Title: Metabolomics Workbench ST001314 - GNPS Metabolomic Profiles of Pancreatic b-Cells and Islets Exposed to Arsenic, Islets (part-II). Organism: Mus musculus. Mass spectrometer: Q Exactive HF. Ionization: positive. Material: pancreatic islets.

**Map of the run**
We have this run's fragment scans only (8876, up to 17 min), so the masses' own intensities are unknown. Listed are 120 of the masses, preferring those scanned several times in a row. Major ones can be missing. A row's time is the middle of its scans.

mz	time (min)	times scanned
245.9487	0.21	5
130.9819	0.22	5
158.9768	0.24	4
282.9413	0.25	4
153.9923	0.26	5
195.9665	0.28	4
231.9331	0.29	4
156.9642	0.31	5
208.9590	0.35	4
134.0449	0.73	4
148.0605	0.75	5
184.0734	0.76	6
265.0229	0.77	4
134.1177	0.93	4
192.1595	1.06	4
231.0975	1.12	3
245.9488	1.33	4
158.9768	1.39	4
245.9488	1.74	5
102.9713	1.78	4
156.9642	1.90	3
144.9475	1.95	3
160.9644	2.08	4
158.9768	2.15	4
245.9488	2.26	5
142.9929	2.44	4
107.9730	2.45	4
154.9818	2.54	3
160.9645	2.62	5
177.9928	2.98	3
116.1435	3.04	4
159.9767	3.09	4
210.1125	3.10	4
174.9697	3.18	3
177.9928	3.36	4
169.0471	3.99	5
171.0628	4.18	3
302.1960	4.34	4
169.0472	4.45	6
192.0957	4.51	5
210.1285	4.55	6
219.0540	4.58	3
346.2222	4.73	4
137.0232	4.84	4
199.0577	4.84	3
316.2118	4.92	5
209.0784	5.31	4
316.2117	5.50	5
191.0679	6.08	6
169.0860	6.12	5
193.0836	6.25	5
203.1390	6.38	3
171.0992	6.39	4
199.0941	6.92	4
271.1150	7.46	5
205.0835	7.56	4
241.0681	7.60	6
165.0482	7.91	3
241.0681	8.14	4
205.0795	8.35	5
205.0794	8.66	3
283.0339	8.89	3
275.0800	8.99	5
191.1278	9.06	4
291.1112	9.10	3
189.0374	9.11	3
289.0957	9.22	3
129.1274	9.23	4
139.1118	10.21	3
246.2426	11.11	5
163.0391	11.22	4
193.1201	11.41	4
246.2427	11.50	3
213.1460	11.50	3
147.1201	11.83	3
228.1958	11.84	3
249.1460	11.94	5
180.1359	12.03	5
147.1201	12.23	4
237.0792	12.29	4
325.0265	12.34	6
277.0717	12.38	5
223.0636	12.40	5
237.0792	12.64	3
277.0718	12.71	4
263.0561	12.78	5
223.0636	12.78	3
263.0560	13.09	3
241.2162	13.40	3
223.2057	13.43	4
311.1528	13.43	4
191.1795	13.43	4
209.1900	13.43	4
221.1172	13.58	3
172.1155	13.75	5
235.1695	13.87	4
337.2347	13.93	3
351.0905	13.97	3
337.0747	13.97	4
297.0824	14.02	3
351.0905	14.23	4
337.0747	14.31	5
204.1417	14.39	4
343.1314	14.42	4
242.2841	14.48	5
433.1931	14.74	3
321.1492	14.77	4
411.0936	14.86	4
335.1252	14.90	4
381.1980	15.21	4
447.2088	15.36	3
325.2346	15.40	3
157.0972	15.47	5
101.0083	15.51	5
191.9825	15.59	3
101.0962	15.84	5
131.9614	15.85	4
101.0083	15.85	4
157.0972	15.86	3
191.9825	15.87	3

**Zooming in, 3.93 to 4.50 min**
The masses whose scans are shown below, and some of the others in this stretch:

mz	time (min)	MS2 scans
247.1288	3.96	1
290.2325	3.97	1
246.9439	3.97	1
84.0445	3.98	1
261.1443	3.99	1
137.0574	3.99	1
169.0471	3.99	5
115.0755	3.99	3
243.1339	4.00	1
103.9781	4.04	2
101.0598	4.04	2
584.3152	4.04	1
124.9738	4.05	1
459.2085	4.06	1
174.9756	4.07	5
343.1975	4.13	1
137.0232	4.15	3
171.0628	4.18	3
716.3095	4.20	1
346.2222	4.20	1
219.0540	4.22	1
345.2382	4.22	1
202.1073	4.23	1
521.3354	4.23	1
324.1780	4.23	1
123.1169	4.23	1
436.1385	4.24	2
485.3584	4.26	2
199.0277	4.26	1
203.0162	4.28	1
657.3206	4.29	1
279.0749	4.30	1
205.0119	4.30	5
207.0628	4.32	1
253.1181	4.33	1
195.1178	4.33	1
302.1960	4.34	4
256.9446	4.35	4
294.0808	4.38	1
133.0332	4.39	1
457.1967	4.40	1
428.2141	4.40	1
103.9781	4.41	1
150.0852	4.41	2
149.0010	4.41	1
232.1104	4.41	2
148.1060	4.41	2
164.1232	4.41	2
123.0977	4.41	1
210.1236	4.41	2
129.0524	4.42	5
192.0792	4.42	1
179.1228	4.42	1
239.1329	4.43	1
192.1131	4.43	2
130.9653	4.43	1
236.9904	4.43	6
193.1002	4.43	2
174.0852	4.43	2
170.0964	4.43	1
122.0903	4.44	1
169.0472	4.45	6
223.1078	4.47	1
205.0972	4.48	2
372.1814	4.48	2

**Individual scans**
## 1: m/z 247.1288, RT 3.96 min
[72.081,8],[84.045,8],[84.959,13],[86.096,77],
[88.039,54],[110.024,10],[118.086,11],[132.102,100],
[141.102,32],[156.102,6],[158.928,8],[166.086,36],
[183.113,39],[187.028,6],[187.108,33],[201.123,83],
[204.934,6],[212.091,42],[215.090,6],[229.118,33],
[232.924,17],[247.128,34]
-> Tentative: aspartylleucine (C10H18N2O5, [M+H]+), CC(C)CC(NC(=O)C(N)CC(=O)O)C(=O)O, or a close isomer.
Peak assignments:
  72.081 C4H10N+
  84.045 C4H6NO+
  86.096 C5H12N+
  88.039 C3H6NO2+
  110.024 C5H4NO2+
  132.102 C6H14NO2+
  141.102 C7H13N2O+
  156.102 C8H14NO2+ (C2H5NO3 lost)
  166.086 C9H12NO2+
  183.113 C9H15N2O2+ (CH2O2 + H2O lost)
  187.108 C8H15N2O3+ (C2H4O2 lost)
  201.123 C9H17N2O3+ (CH2O2 lost)
  212.091 C10H14NO4+ (H2O + NH3 lost)
  229.118 C10H17N2O4+ (H2O lost)
  247.128 C10H19N2O5+ precursor

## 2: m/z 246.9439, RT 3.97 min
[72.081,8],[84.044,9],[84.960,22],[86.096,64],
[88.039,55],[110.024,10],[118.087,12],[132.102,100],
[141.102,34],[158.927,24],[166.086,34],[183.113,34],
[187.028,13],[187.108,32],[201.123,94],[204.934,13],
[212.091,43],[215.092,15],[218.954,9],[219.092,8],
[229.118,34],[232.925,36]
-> Neutral losses: C2H2O to 204.934.

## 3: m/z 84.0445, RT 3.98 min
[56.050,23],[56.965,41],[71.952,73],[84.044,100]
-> Ion formula C4H6NO+; adduct and structure open. Another ion of the same compound would help confirm this.

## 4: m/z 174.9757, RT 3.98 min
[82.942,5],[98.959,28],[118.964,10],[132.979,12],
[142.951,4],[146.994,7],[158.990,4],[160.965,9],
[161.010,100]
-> Likely inorganic or metal-containing ion.

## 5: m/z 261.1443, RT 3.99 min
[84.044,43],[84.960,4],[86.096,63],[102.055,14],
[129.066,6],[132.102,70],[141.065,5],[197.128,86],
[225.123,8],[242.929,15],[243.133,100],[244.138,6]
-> Ion C11H21N2O5+, likely [M+H]+ of C11H20N2O5; structure open.
Structure candidates for C11H20N2O5 [M+H]+, most likely first:
  glutamylisoleucine, CCC(C)C(NC(=O)C(N)CCC(=O)O)C(=O)O: 43%
  Glu-Leu, CC(C)CC(NC(=O)C(N)CCC(=O)O)C(=O)O: 3%
  gamma-Glu-Ile, CCC(C)C(NC(=O)CCC(N)C(=O)O)C(=O)O: 3%
  none of these: 51%
Peak assignments:
  84.044 C4H6NO+
  86.096 C5H12N+
  102.055 C4H8NO2+
  129.066 C5H9N2O2+
  132.102 C6H14NO2+
  141.065 C6H9N2O2+
  197.128 C10H17N2O2+ (CH2O2 + H2O lost)
  225.123 C11H17N2O3+ (2 H2O lost)
  243.133 C11H19N2O4+ (H2O lost)

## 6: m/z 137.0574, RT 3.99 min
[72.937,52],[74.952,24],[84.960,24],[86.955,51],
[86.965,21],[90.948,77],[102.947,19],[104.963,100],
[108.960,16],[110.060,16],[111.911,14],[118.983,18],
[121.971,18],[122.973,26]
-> Likely inorganic or metal-containing ion.

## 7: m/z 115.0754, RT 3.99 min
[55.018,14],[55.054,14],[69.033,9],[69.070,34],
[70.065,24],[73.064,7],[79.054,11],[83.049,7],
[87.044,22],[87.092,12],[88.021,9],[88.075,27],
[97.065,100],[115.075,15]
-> Best formula C6H10O2 as [M+H]+; not identified further.
Peak assignments:
  55.018 C3H3O+ (C3H8O lost)
  55.054 C4H7+ (C2H4O2 lost)
  69.033 C4H5O+ (C2H6O lost)
  69.070 C5H9+ (CH2O2 lost)
  73.064 C4H9O+ (C2H2O lost)
  79.054 C6H7+ (2 H2O lost)
  83.049 C5H7O+ (CH4O lost)
  87.044 C4H7O2+ (C2H4 lost)
  97.065 C6H9O+ (H2O lost)
  115.075 C6H11O2+ precursor

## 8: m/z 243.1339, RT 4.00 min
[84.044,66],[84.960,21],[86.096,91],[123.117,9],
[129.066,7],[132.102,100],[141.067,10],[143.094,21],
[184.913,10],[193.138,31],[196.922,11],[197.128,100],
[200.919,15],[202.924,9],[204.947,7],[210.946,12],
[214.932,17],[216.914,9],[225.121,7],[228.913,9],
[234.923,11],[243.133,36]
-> Appears at about the same time as scan 5, and together they fit one molecule, C11H20N2O5, as [M+H]+ there and [M+H-H2O]+ here. The ion is then C11H19N2O4+.
Structure candidates, most likely first:
  Pyroglutamylleucine, CC(C)CC(NC(=O)C1CCC(=O)N1)C(=O)O as [M+H]+: 22%
  CC(C)CC1NC(=O)C(CCC(=O)O)NC1=O as [M+H]+: 11%
  Glu-Leu, CC(C)CC(NC(=O)C(N)CCC(=O)O)C(=O)O as [M+H-H2O]+: 6%
  PyroglutamylIsoleucine, CCC(C)C(NC(=O)C1CCC(=O)N1)C(=O)O as [M+H]+: 4%
  none of these: 57%
Peak assignments:
  84.044 C4H6NO+
  86.096 C5H12N+
  123.117 C9H15+
  129.066 C5H9N2O2+
  132.102 C6H14NO2+
  141.067 C6H9N2O2+
  197.128 C10H17N2O2+ (CH2O2 lost)
  243.133 C11H19N2O4+ precursor

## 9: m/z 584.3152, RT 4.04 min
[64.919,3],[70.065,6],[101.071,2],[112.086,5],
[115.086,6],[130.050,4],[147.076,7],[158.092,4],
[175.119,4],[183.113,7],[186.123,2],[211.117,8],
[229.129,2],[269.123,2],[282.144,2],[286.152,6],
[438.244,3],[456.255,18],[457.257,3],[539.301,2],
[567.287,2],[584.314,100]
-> Ion C24H42N9O8+, likely [M+H]+ of C24H41N9O8; structure open. Class: Polypeptides.
Structure candidates for C24H41N9O8 [M+H]+, most likely first:
  CC(NC(=O)C(NC(=O)C1CCC(=O)N1)C(C)C)C(=O)NC(CCCNC(=N)N)C(=O)NC(CCC(N)=O)C(=O)O (in silico): 15%
  none of these: 85%
Peak assignments:
  70.065 C4H8N+
  101.071 C4H9N2O+
  112.086 C5H10N3+
  115.086 C5H11N2O+
  130.050 C5H8NO3+
  147.076 C5H11N2O3+
  158.092 C6H12N3O2+
  175.119 C6H15N4O2+
  183.113 C9H15N2O2+
  186.123 C8H16N3O2+
  211.117 C8H19O6+
  229.129 C9H17N4O3+
  269.123 C10H21O8+
  282.144 C13H20N3O4+
  456.255 C19H34N7O6+
  567.287 C24H39N8O8+ (NH3 lost)
  584.314 C24H42N9O8+ precursor

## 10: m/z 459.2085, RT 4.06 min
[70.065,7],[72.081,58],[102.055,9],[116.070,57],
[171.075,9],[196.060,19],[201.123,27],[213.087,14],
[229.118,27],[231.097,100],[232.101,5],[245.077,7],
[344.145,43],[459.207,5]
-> Ion C19H31N4O9+, likely [M+H]+ of C19H30N4O9; structure open.
Structure candidates for C19H30N4O9 [M+H]+, most likely first:
  CC(C)C(N)C(=O)NC(CCC(=O)O)C(=O)NC(CC(=O)O)C(=O)N1CCCC1C(=O)O (in silico): 22%
  none of these: 78%
Peak assignments:
  70.065 C4H8N+
  72.081 C4H10N+
  102.055 C4H8NO2+
  116.070 C5H10NO2+
  196.060 C9H10NO4+
  201.123 C9H17N2O3+
  213.087 C9H13N2O4+
  229.118 C10H17N2O4+
  231.097 C9H15N2O5+
  245.077 C9H13N2O6+
  344.145 C14H22N3O7+
  459.207 C19H31N4O9+ precursor

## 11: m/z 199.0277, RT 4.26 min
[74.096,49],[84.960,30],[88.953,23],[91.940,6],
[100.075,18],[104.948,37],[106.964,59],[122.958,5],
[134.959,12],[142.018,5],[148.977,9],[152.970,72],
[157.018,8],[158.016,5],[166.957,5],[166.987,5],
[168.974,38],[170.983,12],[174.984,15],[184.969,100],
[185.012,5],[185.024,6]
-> Likely inorganic or metal-containing ion.

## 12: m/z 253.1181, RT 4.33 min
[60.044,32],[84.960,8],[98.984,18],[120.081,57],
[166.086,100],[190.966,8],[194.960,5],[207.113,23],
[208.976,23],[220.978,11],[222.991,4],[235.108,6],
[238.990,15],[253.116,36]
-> [M+H]+ of C12H16N2O4; probably Ser-phe, NC(CO)C(=O)NC(Cc1ccccc1)C(=O)O or a near isomer. This scan alone may not settle the call.
Peak assignments:
  60.044 C2H6NO+
  120.081 C8H10N+
  166.086 C9H12NO2+ (C3H5NO2 lost)
  207.113 C11H15N2O2+ (CH2O2 lost)
  235.108 C12H15N2O3+ (H2O lost)
  253.116 C12H17N2O4+ precursor

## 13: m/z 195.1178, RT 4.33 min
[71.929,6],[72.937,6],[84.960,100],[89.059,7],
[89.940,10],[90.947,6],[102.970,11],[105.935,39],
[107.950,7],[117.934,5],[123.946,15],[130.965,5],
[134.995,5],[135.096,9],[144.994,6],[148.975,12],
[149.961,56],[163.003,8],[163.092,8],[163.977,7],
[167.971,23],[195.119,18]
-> Likely inorganic or metal-containing ion.

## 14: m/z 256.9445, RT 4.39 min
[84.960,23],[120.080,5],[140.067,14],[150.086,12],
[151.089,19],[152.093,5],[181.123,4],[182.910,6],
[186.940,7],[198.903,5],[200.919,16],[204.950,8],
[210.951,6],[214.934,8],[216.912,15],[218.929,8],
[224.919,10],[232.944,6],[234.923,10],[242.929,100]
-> Likely inorganic or metal-containing ion.

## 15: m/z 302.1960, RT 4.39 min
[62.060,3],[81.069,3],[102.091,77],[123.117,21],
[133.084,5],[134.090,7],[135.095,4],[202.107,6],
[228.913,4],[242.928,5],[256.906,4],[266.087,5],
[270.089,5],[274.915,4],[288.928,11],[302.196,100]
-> [M+H]+ of C15H27NO5; best candidate, uncertain: CC1(C)CC(OC(=O)CCC(=O)O)CC(C)(C)N1CCO. This scan alone may not settle the call.
Structure candidates for C15H27NO5 [M+H]+, most likely first:
  CC1(C)CC(OC(=O)CCC(=O)O)CC(C)(C)N1CCO: 60%
  CC1(C)CC(O)CC(C)(C)N1CCOC(=O)CCC(=O)O: 4%
  CCON1C(C)(C)CC(OC(=O)CCC(=O)O)CC1(C)C: 3%
  CC(O)N1C(C)(C)CC(OC(=O)CCC(=O)O)CC1(C)C: 3%
  none of these: 30%
Peak assignments:
  62.060 C2H8NO+
  81.069 C6H9+
  102.091 C5H12NO+
  123.117 C9H15+
  202.107 C9H16NO4+
  302.196 C15H28NO5+ precursor

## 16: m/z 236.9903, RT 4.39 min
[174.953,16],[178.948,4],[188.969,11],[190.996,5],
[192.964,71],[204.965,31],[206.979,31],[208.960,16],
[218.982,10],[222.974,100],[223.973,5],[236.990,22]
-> Likely inorganic or metal-containing ion.

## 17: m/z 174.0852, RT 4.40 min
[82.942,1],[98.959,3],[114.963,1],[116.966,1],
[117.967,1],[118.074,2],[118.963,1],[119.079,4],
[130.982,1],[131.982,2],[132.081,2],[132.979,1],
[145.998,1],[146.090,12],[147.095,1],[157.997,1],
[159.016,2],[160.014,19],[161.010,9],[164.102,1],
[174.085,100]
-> Neutral losses: CO to 146.090.

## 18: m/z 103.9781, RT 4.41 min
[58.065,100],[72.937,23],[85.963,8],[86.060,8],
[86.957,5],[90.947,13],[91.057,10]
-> Not annotated.

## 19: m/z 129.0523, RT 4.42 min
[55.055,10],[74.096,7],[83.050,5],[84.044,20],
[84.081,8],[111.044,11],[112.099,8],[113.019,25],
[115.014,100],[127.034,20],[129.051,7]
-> Likely magnesium adduct ion: MgC6H10Na+.

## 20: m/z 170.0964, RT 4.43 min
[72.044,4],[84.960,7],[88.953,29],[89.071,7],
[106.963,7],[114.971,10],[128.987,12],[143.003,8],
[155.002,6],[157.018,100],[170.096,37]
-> Tentative composition C12H12N+. Some main peaks are unassigned, so the spectrum may be mixed.

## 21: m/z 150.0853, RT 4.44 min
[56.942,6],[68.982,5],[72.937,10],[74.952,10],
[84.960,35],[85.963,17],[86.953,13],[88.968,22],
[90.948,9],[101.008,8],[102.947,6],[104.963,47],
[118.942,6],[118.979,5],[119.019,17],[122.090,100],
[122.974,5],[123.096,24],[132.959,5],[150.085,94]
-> Likely inorganic or metal-containing ion. This scan alone may not settle the call.

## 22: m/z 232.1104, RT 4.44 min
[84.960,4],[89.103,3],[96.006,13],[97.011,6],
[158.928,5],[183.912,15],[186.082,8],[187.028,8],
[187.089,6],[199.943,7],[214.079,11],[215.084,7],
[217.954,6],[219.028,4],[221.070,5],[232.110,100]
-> Neutral losses: NH3 to 215.084, CH3NO to 187.089.

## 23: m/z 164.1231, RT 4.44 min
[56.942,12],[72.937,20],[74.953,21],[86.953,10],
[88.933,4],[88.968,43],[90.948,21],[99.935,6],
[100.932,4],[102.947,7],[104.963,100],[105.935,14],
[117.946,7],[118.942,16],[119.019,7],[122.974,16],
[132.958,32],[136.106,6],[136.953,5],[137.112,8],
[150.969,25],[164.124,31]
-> Likely inorganic or metal-containing ion.

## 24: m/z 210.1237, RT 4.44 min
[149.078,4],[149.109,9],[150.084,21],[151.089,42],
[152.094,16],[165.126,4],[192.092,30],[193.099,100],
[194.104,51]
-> Tentative composition C10H16N3O2+.

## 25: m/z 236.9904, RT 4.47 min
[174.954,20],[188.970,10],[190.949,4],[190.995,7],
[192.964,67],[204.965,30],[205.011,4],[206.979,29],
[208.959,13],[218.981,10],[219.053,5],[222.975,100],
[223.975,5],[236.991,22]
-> Likely inorganic or metal-containing ion.

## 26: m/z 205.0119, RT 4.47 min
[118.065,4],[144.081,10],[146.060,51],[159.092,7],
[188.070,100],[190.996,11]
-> Likely inorganic or metal-containing ion. This scan alone may not settle the call.

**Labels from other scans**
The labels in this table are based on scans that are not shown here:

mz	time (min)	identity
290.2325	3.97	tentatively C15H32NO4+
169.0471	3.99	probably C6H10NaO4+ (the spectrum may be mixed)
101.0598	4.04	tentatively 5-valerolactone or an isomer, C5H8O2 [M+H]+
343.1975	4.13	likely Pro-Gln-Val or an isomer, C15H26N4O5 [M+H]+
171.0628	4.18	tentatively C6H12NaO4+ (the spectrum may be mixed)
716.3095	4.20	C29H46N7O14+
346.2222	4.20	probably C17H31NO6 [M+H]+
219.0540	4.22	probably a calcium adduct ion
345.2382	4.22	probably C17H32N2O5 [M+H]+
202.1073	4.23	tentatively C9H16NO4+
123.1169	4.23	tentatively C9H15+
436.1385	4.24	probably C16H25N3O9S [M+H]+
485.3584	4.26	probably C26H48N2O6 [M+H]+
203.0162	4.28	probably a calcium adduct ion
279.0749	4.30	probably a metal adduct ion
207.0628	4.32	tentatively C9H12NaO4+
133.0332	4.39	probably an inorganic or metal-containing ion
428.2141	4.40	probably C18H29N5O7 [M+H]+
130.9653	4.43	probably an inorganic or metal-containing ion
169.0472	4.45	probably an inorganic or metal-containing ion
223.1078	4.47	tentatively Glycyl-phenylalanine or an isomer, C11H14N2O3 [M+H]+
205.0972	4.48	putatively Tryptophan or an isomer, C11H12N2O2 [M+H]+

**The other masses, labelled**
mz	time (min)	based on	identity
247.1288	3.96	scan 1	tentatively aspartylleucine or an isomer, C10H18N2O5 [M+H]+
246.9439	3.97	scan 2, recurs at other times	unassigned (perhaps background, or a peak's tail)
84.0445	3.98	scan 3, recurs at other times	probably C4H6NO+ (perhaps background, or a peak's tail)
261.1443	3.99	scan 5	probably C11H20N2O5 [M+H]+
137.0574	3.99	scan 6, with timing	probably [M+Na]+ of the molecule that gives 115.0755 (C6H10O2)
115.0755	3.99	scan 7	probably C6H10O2 [M+H]+
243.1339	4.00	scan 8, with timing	probably [M+H-H2O]+ of the molecule that gives 261.1443 (C11H20N2O5)
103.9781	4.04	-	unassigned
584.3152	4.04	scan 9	probably C24H41N9O8 [M+H]+
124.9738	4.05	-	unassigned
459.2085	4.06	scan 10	probably C19H30N4O9 [M+H]+
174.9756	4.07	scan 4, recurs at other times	probably an inorganic or metal-containing ion (perhaps background, or a peak's tail)
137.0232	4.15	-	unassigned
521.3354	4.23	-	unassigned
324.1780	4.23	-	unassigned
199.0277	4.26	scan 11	probably an inorganic or metal-containing ion
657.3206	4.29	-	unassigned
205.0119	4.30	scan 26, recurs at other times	probably an inorganic or metal-containing ion (perhaps background, or a peak's tail)
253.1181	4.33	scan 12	likely Ser-phe or an isomer, C12H16N2O4 [M+H]+
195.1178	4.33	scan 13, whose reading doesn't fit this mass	unassigned
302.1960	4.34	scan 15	tentatively CC1(C)CC(OC(=O)CCC(=O)O)CC(C)(C)N1CCO, C15H27NO5 [M+H]+, usually a lab contaminant
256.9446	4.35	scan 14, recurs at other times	probably an inorganic or metal-containing ion (perhaps background, or a peak's tail)
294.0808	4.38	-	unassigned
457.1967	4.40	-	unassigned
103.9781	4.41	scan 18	unassigned
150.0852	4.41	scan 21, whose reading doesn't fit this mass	unassigned
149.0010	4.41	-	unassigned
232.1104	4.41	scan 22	unassigned
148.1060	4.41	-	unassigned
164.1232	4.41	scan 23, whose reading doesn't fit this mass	unassigned
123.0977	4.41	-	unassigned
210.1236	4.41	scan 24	tentatively C10H16N3O2+
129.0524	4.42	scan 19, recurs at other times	probably a magnesium adduct ion (perhaps background, or a peak's tail)
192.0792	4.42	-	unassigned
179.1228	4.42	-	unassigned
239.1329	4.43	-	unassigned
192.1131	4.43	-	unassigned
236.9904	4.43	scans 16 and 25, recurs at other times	probably an inorganic or metal-containing ion (perhaps background, or a peak's tail)
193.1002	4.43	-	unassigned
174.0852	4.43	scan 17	unassigned
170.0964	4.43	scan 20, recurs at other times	tentatively C12H12N+ (the spectrum may be mixed) (perhaps background, or a peak's tail)
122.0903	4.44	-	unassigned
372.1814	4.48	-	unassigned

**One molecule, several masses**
- At 3.99 min, 2 masses probably come from one molecule, C11H20N2O5: 261.1443 [M+H]+ and 243.1339 [M+H-H2O]+.
- At 3.99 min, 2 masses probably come from one molecule, C6H10O2: 115.0755 [M+H]+ and 137.0574 [M+Na]+.